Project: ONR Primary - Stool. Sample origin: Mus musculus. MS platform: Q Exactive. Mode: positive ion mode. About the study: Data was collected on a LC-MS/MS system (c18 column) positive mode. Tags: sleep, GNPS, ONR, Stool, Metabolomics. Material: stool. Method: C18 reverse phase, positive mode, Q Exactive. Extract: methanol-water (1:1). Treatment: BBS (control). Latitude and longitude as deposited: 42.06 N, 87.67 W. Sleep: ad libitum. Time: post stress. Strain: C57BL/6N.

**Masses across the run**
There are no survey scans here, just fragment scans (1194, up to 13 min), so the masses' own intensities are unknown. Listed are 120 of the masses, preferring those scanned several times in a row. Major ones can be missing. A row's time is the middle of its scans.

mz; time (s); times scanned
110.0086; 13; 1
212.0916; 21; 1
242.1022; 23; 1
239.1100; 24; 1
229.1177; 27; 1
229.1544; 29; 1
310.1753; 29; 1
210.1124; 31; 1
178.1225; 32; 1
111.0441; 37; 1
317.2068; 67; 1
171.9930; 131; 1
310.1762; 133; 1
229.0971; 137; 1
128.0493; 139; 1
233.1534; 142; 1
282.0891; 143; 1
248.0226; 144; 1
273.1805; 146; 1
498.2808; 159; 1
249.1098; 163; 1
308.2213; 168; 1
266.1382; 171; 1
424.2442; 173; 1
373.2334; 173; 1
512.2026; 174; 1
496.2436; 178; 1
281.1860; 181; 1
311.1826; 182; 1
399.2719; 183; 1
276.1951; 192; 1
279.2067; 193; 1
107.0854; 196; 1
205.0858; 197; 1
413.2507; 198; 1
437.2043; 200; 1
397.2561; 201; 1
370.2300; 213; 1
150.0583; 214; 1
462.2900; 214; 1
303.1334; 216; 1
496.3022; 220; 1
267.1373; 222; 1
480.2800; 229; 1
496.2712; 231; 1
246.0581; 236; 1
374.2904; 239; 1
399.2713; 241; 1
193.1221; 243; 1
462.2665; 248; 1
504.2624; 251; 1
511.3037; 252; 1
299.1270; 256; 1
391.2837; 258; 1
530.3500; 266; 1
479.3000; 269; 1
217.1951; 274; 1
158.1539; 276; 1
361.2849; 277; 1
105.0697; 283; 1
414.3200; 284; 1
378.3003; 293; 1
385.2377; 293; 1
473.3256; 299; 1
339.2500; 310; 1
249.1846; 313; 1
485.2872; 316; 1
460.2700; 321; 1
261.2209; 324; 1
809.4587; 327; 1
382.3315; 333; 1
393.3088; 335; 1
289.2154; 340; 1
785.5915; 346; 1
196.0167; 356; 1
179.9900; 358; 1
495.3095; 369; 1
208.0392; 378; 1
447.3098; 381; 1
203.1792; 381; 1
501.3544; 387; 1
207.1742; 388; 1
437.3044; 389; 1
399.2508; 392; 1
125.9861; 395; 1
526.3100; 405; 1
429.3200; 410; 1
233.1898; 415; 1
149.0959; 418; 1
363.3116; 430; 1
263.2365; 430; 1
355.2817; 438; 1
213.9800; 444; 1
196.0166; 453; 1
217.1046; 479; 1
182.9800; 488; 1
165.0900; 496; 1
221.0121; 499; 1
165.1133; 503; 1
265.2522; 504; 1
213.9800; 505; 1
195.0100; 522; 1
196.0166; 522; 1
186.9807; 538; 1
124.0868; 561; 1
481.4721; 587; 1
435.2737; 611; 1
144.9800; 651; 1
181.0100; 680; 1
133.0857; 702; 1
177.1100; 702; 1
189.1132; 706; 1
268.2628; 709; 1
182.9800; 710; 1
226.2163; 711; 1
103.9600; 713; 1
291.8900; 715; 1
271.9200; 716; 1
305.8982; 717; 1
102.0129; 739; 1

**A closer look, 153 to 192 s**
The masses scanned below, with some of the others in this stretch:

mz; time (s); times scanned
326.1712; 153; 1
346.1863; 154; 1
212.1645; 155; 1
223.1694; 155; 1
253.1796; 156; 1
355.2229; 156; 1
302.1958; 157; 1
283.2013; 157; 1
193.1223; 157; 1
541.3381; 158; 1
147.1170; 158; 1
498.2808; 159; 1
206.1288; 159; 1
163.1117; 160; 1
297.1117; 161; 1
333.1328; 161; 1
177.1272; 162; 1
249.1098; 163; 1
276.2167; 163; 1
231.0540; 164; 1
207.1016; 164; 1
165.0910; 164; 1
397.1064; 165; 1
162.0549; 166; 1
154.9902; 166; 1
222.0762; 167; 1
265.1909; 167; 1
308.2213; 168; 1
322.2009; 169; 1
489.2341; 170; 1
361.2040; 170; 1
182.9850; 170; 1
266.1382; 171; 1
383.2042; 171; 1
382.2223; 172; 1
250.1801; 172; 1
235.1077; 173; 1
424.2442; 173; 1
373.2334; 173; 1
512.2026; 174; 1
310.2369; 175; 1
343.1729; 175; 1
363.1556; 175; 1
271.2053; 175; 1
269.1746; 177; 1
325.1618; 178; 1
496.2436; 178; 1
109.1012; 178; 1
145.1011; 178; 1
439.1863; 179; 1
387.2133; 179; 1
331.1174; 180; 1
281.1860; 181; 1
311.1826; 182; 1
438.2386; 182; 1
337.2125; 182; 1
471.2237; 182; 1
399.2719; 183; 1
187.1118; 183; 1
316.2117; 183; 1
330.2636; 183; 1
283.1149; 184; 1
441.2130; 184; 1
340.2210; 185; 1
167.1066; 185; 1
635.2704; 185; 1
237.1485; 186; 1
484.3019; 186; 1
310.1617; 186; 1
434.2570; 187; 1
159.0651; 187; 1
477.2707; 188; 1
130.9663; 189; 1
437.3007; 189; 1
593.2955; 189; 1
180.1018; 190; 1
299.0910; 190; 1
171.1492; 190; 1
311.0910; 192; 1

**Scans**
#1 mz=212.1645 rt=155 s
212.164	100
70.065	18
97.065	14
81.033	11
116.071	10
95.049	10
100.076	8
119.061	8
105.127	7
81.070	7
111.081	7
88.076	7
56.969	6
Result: Ion formula C12H22NO2+; adduct and structure open.
Fragment ions:
70.065 C4H8N+
81.033 C5H5O+
81.070 C6H9+
88.076 C4H10NO+
95.049 C6H7O+
97.065 C6H9O+
100.076 C5H10NO+
111.081 C7H11O+
116.071 C5H10NO2+
212.164 C12H22NO2+ precursor
Structure candidates for C12H18O2 [M+NH4]+, most likely first:
0.13 2-Octanoylfuran, CCCCCCCC(=O)c1ccco1
0.87 none of these

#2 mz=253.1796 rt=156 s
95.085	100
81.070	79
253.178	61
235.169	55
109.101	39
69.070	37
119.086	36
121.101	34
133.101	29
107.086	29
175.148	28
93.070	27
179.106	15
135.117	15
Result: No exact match. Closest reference: 5-hydroxyculmorin, CC1(C)C(O)CCC2(C)C3C(O)CC2(C)C(O)C31 ([M+H-H2O]+ 237.1849), shifted by +15.9949 (+O). That gives C15H25O3+. The link is tentative.
Fragment ions:
69.070 C5H9+
81.070 C6H9+
93.070 C7H9+
95.085 C7H11+
107.086 C8H11+
109.101 C8H13+
119.086 C9H11+
121.101 C9H13+
133.101 C10H13+
135.117 C10H15+
175.148 C13H19+
179.106 C11H15O2+
235.169 C15H23O2+
253.178 C15H25O3+ precursor

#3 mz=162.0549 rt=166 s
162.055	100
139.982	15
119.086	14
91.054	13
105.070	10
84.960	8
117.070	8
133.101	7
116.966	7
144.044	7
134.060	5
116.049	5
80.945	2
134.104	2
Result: Likely formula C9H7NO2 ([M+H]+, ion C9H8NO2+).

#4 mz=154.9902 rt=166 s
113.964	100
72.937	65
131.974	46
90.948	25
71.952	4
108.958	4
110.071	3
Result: Reads as inorganic or metal-containing ion.

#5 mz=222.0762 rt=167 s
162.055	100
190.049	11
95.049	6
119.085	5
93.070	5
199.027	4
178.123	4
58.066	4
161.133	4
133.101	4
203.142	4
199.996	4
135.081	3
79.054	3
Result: Likely formula C11H11NO4 ([M+H]+, ion C11H12NO4+).
Fragment ions:
58.066 C3H8N+
93.070 C7H9+
95.049 C6H7O+
119.085 C9H11+
162.055 C9H8NO2+
190.049 C10H8NO3+
Structure candidates for C11H11NO4 [M+H]+, most likely first:
0.12 Methyl 5-hydroxyoxindole-3-acetate, COC(=O)CC1C(=O)Nc2ccc(O)cc21
0.88 none of these

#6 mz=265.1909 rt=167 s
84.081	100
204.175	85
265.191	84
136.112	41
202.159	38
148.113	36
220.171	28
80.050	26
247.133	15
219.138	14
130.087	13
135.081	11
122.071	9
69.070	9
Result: Ion formula probably C15H25N2O2+. Likely class: Carboxylic acids and derivatives.
Fragment ions:
69.070 C5H9+
80.050 C5H6N+
84.081 C5H10N+
130.087 C6H12NO2+
135.081 C9H11O+
136.112 C9H14N+
148.113 C10H14N+
202.159 C14H20N+
204.175 C14H22N+
219.138 C14H19O2+
265.191 C15H25N2O2+ precursor

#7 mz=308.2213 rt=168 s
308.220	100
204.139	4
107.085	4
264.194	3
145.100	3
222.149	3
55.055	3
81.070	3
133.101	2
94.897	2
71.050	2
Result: Ion formula probably C18H30NO3+.
Fragment ions:
55.055 C4H7+
71.050 C4H7O+
81.070 C6H9+
107.085 C8H11+
133.101 C10H13+
145.100 C11H13+
204.139 C13H18NO+
222.149 C13H20NO2+
308.220 C18H30NO3+ precursor
Structure candidates, most likely first:
0.05 10-Nitrolinoleic acid, CCCCCC=CCC(=CCCCCCCCC(=O)O)[N+](=O)[O-] as [M+H-H2O]+
0.04 CC12CCC3C(CCC4OC(=O)NCCC43C)C1CCC2O as [M+H]+
0.03 CC(C)C1C2OC(=O)C1C1CCC(C)(CN(C)C)C1(C)C2=O as [M+H]+
0.88 none of these

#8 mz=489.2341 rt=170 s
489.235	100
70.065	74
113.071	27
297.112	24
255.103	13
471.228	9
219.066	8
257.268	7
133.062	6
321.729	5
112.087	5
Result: Fragments with one fitting formula: 113.071 C5H9N2O+, 70.065 C4H8N+. Commonly read as 70.065 (proline immonium), though other structures fit.

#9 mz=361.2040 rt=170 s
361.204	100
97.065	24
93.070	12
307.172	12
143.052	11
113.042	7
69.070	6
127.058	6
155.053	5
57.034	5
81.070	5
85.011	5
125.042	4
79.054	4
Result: Ion formula probably C17H30NO7+. The selected precursor is its M+1 isotope peak.

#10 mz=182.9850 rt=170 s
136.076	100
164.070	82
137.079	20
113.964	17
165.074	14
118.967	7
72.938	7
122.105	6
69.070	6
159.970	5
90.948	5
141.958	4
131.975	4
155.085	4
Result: Unknown.

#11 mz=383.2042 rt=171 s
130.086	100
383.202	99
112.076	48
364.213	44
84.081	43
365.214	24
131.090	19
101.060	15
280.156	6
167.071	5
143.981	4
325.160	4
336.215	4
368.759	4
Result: Fragments with one fitting formula: 130.086 C6H12NO2+, 112.076 C6H10NO+, 101.060 C5H9O2+, 84.081 C5H10N+. Commonly read as 84.081 (lysine or pipecolate immonium), though other structures fit.

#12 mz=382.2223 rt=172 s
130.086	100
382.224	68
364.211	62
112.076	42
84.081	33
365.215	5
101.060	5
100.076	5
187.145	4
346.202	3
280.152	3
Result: Likely formula C20H31NO6 ([M+H]+, ion C20H32NO6+). Likely class: Prenol lipids.
Fragment ions:
84.081 C5H10N+
100.076 C5H10NO+
101.060 C5H9O2+
112.076 C6H10NO+
130.086 C6H12NO2+
364.211 C20H30NO5+
382.224 C20H32NO6+ precursor

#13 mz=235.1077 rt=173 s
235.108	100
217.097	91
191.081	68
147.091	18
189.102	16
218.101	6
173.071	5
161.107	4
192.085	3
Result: [M+H]+ of C12H14N2O3; best candidate, uncertain: 4-(2-hydroxyethyl)-6,7-dimethyl-1H-quinoxaline-2,3-dione, Cc1cc2[nH]c(=O)c(=O)n(CCO)c2cc1C.
Fragment ions:
147.091 C9H11N2+
161.107 C10H13N2+
173.071 C10H9N2O+
189.102 C11H13N2O+
191.081 C10H11N2O2+
217.097 C12H13N2O2+
235.108 C12H15N2O3+ precursor
Structure candidates for C12H14N2O3 [M+H]+, most likely first:
0.56 4-(2-hydroxyethyl)-6,7-dimethyl-1H-quinoxaline-2,3-dione, Cc1cc2[nH]c(=O)c(=O)n(CCO)c2cc1C
0.44 none of these

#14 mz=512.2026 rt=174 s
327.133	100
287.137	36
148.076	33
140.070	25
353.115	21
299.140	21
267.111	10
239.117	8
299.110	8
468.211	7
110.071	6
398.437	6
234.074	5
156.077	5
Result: Ion formula probably C26H30N3O8+.
Fragment ions:
110.071 C5H8N3+
140.070 C7H10NO2+
148.076 C9H10NO+
156.077 C6H10N3O2+
239.117 C15H15N2O+
287.137 C13H21NO6+•
299.140 C17H19N2O3+
327.133 C18H19N2O4+
468.211 C25H30N3O6+

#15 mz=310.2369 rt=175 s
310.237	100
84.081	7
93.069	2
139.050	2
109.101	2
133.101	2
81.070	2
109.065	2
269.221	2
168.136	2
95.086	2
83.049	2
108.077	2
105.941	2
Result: Ion formula probably C18H32NO3+.
Fragment ions:
81.070 C6H9+
83.049 C5H7O+
84.081 C5H10N+
93.069 C7H9+
95.086 C7H11+
109.065 C7H9O+
109.101 C8H13+
133.101 C10H13+
310.237 C18H32NO3+ precursor

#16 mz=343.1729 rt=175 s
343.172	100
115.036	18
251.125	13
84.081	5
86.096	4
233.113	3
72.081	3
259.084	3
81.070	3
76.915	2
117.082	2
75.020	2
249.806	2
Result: Fragments with one fitting formula: 86.096 C5H12N+, 84.081 C5H10N+, 81.070 C6H9+, 72.081 C4H10N+. Commonly read as 86.096 (leucine or isoleucine immonium), 84.081 (lysine or pipecolate immonium), though other structures fit.

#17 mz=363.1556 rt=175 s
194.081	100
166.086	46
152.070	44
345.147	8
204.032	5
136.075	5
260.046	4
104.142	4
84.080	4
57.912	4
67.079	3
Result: Ion formula probably C18H23N2O6+.
Fragment ions:
136.075 C8H10NO+
152.070 C8H10NO2+
166.086 C9H12NO2+
194.081 C10H12NO3+

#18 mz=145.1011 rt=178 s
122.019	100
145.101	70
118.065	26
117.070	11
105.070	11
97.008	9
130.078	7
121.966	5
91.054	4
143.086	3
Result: Ion formula C11H13+; adduct and structure open. Much of the strong signal is not assigned to this ion.

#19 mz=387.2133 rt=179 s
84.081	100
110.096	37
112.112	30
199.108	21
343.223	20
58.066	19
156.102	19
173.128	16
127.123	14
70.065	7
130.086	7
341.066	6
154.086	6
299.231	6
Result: Mass differences fit CO2 to 343.223. Fragments with one fitting formula: 173.128 C8H17N2O2+, 156.102 C8H14NO2+, 154.086 C8H12NO2+, 130.086 C6H12NO2+, 127.123 C7H15N2+, 112.112 C7H14N+, 110.096 C7H12N+, 84.081 C5H10N+, 70.065 C4H8N+, 58.066 C3H8N+. Commonly read as 84.081 (lysine or pipecolate immonium), though other structures fit. Candidate ion formulas, none certain: C19H27N6O3+ 0.12.

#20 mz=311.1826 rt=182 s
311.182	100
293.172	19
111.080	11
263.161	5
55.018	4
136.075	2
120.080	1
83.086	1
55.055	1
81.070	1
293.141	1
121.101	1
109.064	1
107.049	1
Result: Ion formula probably C15H28NaO5+.
Fragment ions:
55.018 C3H3O+
55.055 C4H7+
81.070 C6H9+
83.086 C6H11+
107.049 C7H7O+
109.064 C7H9O+
111.080 C7H11O+
121.101 C9H13+
263.161 C14H24NaO3+
293.172 C15H26NaO4+
311.182 C15H28NaO5+ precursor

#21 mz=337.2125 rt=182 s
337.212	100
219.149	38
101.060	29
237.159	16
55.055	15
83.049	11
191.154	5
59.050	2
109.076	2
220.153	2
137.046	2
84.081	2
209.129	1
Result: Ion formula probably C18H29N2O4+. A better scan would help confirm this.
Fragment ions:
55.055 C4H7+
59.050 C3H7O+
83.049 C5H7O+
84.081 C5H10N+
101.060 C5H9O2+
109.076 C6H9N2+
191.154 C12H19N2+
219.149 C13H19N2O+
237.159 C13H21N2O2+
337.212 C18H29N2O4+ precursor

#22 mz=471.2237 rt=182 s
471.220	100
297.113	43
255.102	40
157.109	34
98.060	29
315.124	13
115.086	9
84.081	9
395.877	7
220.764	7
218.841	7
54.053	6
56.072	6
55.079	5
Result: Fragments with one fitting formula: 115.086 C5H11N2O+, 98.060 C5H8NO+, 84.081 C5H10N+. Commonly read as 84.081 (lysine or pipecolate immonium), though other structures fit. Candidate ion formulas, none certain: C24H31N4O6+ 0.13.

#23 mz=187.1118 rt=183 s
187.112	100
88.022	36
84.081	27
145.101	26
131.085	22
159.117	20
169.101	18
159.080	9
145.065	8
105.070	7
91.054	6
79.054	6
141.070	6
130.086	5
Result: Mass differences fit H2O to 169.101, CO to 159.117, C2H4 to 159.080, C2H2O to 145.101. Fragments with one fitting formula: 169.101 C13H13+, 159.117 C12H15+, 145.101 C11H13+, 141.070 C11H9+, 131.085 C10H11+, 105.070 C8H9+, 91.054 C7H7+, 79.054 C6H7+. Commonly read as 91.054 (benzyl or tropylium), though other structures fit.

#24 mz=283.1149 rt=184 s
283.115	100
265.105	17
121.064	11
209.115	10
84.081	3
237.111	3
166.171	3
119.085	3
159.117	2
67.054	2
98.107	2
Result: Mass differences fit H2O to 265.105, C2H2O3 to 209.115. Fragments with one fitting formula: 159.117 C12H15+, 121.064 C8H9O+, 119.085 C9H11+, 84.081 C5H10N+, 67.054 C5H7+. Commonly read as 84.081 (lysine or pipecolate immonium), though other structures fit.

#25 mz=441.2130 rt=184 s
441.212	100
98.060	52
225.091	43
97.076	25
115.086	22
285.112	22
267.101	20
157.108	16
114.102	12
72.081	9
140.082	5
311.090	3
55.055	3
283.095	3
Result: Likely formula C23H28N4O5 ([M+H]+, ion C23H29N4O5+).
Fragment ions:
55.055 C4H7+
72.081 C4H10N+
97.076 C5H9N2+
98.060 C5H8NO+
114.102 C5H12N3+
115.086 C5H11N2O+
140.082 C6H10N3O+
157.108 C6H13N4O+
225.091 C15H13O2+
267.101 C17H15O3+
283.095 C17H15O4+
285.112 C17H17O4+
441.212 C23H29N4O5+ precursor
Structure candidates for C23H28N4O5 [M+H]+, most likely first:
0.13 N=C(N)NCCCCNC(=O)C1c2cc(CCC(=O)O)ccc2OC1c1ccc(O)cc1 (in silico)
0.03 N=C(N)NCCCCNC(=O)C1C(c2ccc(O)cc2)C(C(=O)O)C1c1ccc(O)cc1 (in silico)
0.84 none of these

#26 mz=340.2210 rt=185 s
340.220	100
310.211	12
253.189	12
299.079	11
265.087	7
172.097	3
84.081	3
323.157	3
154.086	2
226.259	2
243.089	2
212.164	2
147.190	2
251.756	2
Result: Mass differences fit CH2O to 310.211. Fragments with one fitting formula: 172.097 C8H14NO3+, 84.081 C5H10N+. Commonly read as 84.081 (lysine or pipecolate immonium), though other structures fit.

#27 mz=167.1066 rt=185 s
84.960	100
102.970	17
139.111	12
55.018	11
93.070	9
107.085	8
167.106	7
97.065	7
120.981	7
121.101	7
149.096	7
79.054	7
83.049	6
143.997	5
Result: Ion formula C10H15O2+; adduct and structure open. Much of the strong signal is not assigned to this ion.

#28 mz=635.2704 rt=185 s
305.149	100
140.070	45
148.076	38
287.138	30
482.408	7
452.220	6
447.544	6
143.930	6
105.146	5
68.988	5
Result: Likely formula C31H40N2O12 ([M+H]+, ion C31H41N2O12+). The selected precursor is its M+2 isotope peak.

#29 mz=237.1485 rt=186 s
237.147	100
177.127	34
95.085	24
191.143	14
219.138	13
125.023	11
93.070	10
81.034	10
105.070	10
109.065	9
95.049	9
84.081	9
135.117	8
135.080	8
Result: Mass differences fit H2O to 219.138, CH2O2 to 191.143, C2H4O2 to 177.127. Fragments with one fitting formula: 135.117 C10H15+, 135.080 C9H11O+, 125.023 C6H5O3+, 109.065 C7H9O+, 105.070 C8H9+, 95.085 C7H11+, 95.049 C6H7O+, 93.070 C7H9+, 84.081 C5H10N+, 81.034 C5H5O+. Commonly read as 84.081 (lysine or pipecolate immonium), though other structures fit.

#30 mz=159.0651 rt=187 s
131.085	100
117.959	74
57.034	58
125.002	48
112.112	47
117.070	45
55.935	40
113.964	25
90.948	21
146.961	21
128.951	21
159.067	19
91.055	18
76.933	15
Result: Ion formula probably C7H11O4+. A better scan would help confirm this.

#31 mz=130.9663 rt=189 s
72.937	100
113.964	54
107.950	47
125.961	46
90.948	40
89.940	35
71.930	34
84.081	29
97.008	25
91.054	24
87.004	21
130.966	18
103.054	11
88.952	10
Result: Reads as inorganic or metal-containing ion.

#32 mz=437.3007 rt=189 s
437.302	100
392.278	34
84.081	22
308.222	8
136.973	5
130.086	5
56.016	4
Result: Mass differences fit CH3NO to 392.278. Candidate ion formulas, none certain: C24H41N2O5+ 0.73. Top candidate: [M+H]+ of C24H40N2O5. Assuming C24H41N2O5+: fragment formulas: 392.278 C23H38NO4+, 308.222 C18H30NO3+, 130.086 C6H12NO2+, 84.081 C5H10N+.

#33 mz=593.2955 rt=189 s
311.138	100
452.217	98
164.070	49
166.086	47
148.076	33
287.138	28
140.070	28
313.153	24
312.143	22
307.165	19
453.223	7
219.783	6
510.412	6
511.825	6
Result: Likely formula C32H40N4O7 ([M+H]+, ion C32H41N4O7+). Likely class: Tetrapyrroles and derivatives.
Fragment ions:
140.070 C7H10NO2+
148.076 C9H10NO+
164.070 C9H10NO2+
166.086 C9H12NO2+
287.138 C16H19N2O3+
307.165 C16H23N2O4+
311.138 C18H19N2O3+
313.153 C18H21N2O3+
452.217 C25H30N3O5+

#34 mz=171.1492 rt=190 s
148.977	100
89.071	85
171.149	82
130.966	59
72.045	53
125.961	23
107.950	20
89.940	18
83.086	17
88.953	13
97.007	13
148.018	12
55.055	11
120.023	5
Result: Ion formula probably C9H19N2O+.

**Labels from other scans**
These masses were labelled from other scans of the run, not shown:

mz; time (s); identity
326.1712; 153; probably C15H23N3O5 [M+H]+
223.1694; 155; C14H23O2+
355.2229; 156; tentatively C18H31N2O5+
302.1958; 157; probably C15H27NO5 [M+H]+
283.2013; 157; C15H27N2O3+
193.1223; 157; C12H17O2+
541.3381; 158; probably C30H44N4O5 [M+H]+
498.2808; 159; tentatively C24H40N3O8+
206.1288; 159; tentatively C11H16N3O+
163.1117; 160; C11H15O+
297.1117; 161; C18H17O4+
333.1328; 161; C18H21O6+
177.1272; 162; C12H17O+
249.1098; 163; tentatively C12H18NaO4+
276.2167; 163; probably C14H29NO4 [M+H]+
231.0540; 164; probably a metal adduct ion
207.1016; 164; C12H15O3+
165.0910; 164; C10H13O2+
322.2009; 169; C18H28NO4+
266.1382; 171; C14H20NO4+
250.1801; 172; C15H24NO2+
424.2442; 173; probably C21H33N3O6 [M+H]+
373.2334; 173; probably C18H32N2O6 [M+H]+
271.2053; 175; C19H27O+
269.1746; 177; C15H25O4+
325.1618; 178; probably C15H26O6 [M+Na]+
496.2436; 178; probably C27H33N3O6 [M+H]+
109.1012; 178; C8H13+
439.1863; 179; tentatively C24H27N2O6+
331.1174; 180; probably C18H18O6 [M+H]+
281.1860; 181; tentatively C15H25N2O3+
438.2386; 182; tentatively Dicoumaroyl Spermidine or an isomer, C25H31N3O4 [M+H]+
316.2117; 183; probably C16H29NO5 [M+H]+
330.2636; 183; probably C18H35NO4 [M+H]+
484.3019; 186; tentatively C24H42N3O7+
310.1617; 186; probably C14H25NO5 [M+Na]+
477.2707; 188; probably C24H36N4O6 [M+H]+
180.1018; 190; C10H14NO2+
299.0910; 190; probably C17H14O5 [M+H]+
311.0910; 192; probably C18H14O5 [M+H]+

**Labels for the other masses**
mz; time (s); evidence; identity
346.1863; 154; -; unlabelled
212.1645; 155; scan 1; C12H22NO2+
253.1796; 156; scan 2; C15H25O3+
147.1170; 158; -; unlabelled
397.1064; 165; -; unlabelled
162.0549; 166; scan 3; probably C9H7NO2 [M+H]+
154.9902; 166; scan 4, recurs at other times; probably an inorganic or metal-containing ion (perhaps background, or a peak's tail)
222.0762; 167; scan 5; probably C11H11NO4 [M+H]+
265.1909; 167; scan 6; tentatively C15H25N2O2+
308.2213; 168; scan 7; tentatively C18H30NO3+
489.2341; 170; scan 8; unlabelled
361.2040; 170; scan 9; perhaps an isotope peak of C17H30NO7+
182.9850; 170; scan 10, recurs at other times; unlabelled (perhaps background, or a peak's tail)
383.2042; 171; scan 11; unlabelled
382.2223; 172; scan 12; probably C20H31NO6 [M+H]+
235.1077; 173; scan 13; tentatively 4-(2-hydroxyethyl)-6,7-dimethyl-1H-quinoxaline-2,3-dione, C12H14N2O3 [M+H]+
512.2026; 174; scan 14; tentatively C26H30N3O8+
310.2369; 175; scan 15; tentatively C18H32NO3+
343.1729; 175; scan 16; unlabelled
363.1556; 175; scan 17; tentatively C18H23N2O6+
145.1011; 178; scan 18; probably C11H13+ (the spectrum may be mixed)
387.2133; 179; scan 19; unlabelled
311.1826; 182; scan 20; tentatively C15H28NaO5+
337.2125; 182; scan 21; tentatively C18H29N2O4+
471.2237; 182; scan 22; unlabelled
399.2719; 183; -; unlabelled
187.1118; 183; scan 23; unlabelled
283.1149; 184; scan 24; unlabelled
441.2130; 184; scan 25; probably C23H28N4O5 [M+H]+
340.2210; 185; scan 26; unlabelled
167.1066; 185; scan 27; probably C10H15O2+ (the spectrum may be mixed)
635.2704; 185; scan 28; perhaps an isotope peak of C31H41N2O12+
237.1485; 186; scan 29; unlabelled
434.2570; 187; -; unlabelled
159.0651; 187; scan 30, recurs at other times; tentatively C7H11O4+ (perhaps background, or a peak's tail)
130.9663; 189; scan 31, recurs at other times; probably an inorganic or metal-containing ion (perhaps background, or a peak's tail)
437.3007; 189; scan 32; unlabelled
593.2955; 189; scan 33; probably C32H40N4O7 [M+H]+
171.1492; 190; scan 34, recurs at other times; tentatively C9H19N2O+ (perhaps background, or a peak's tail)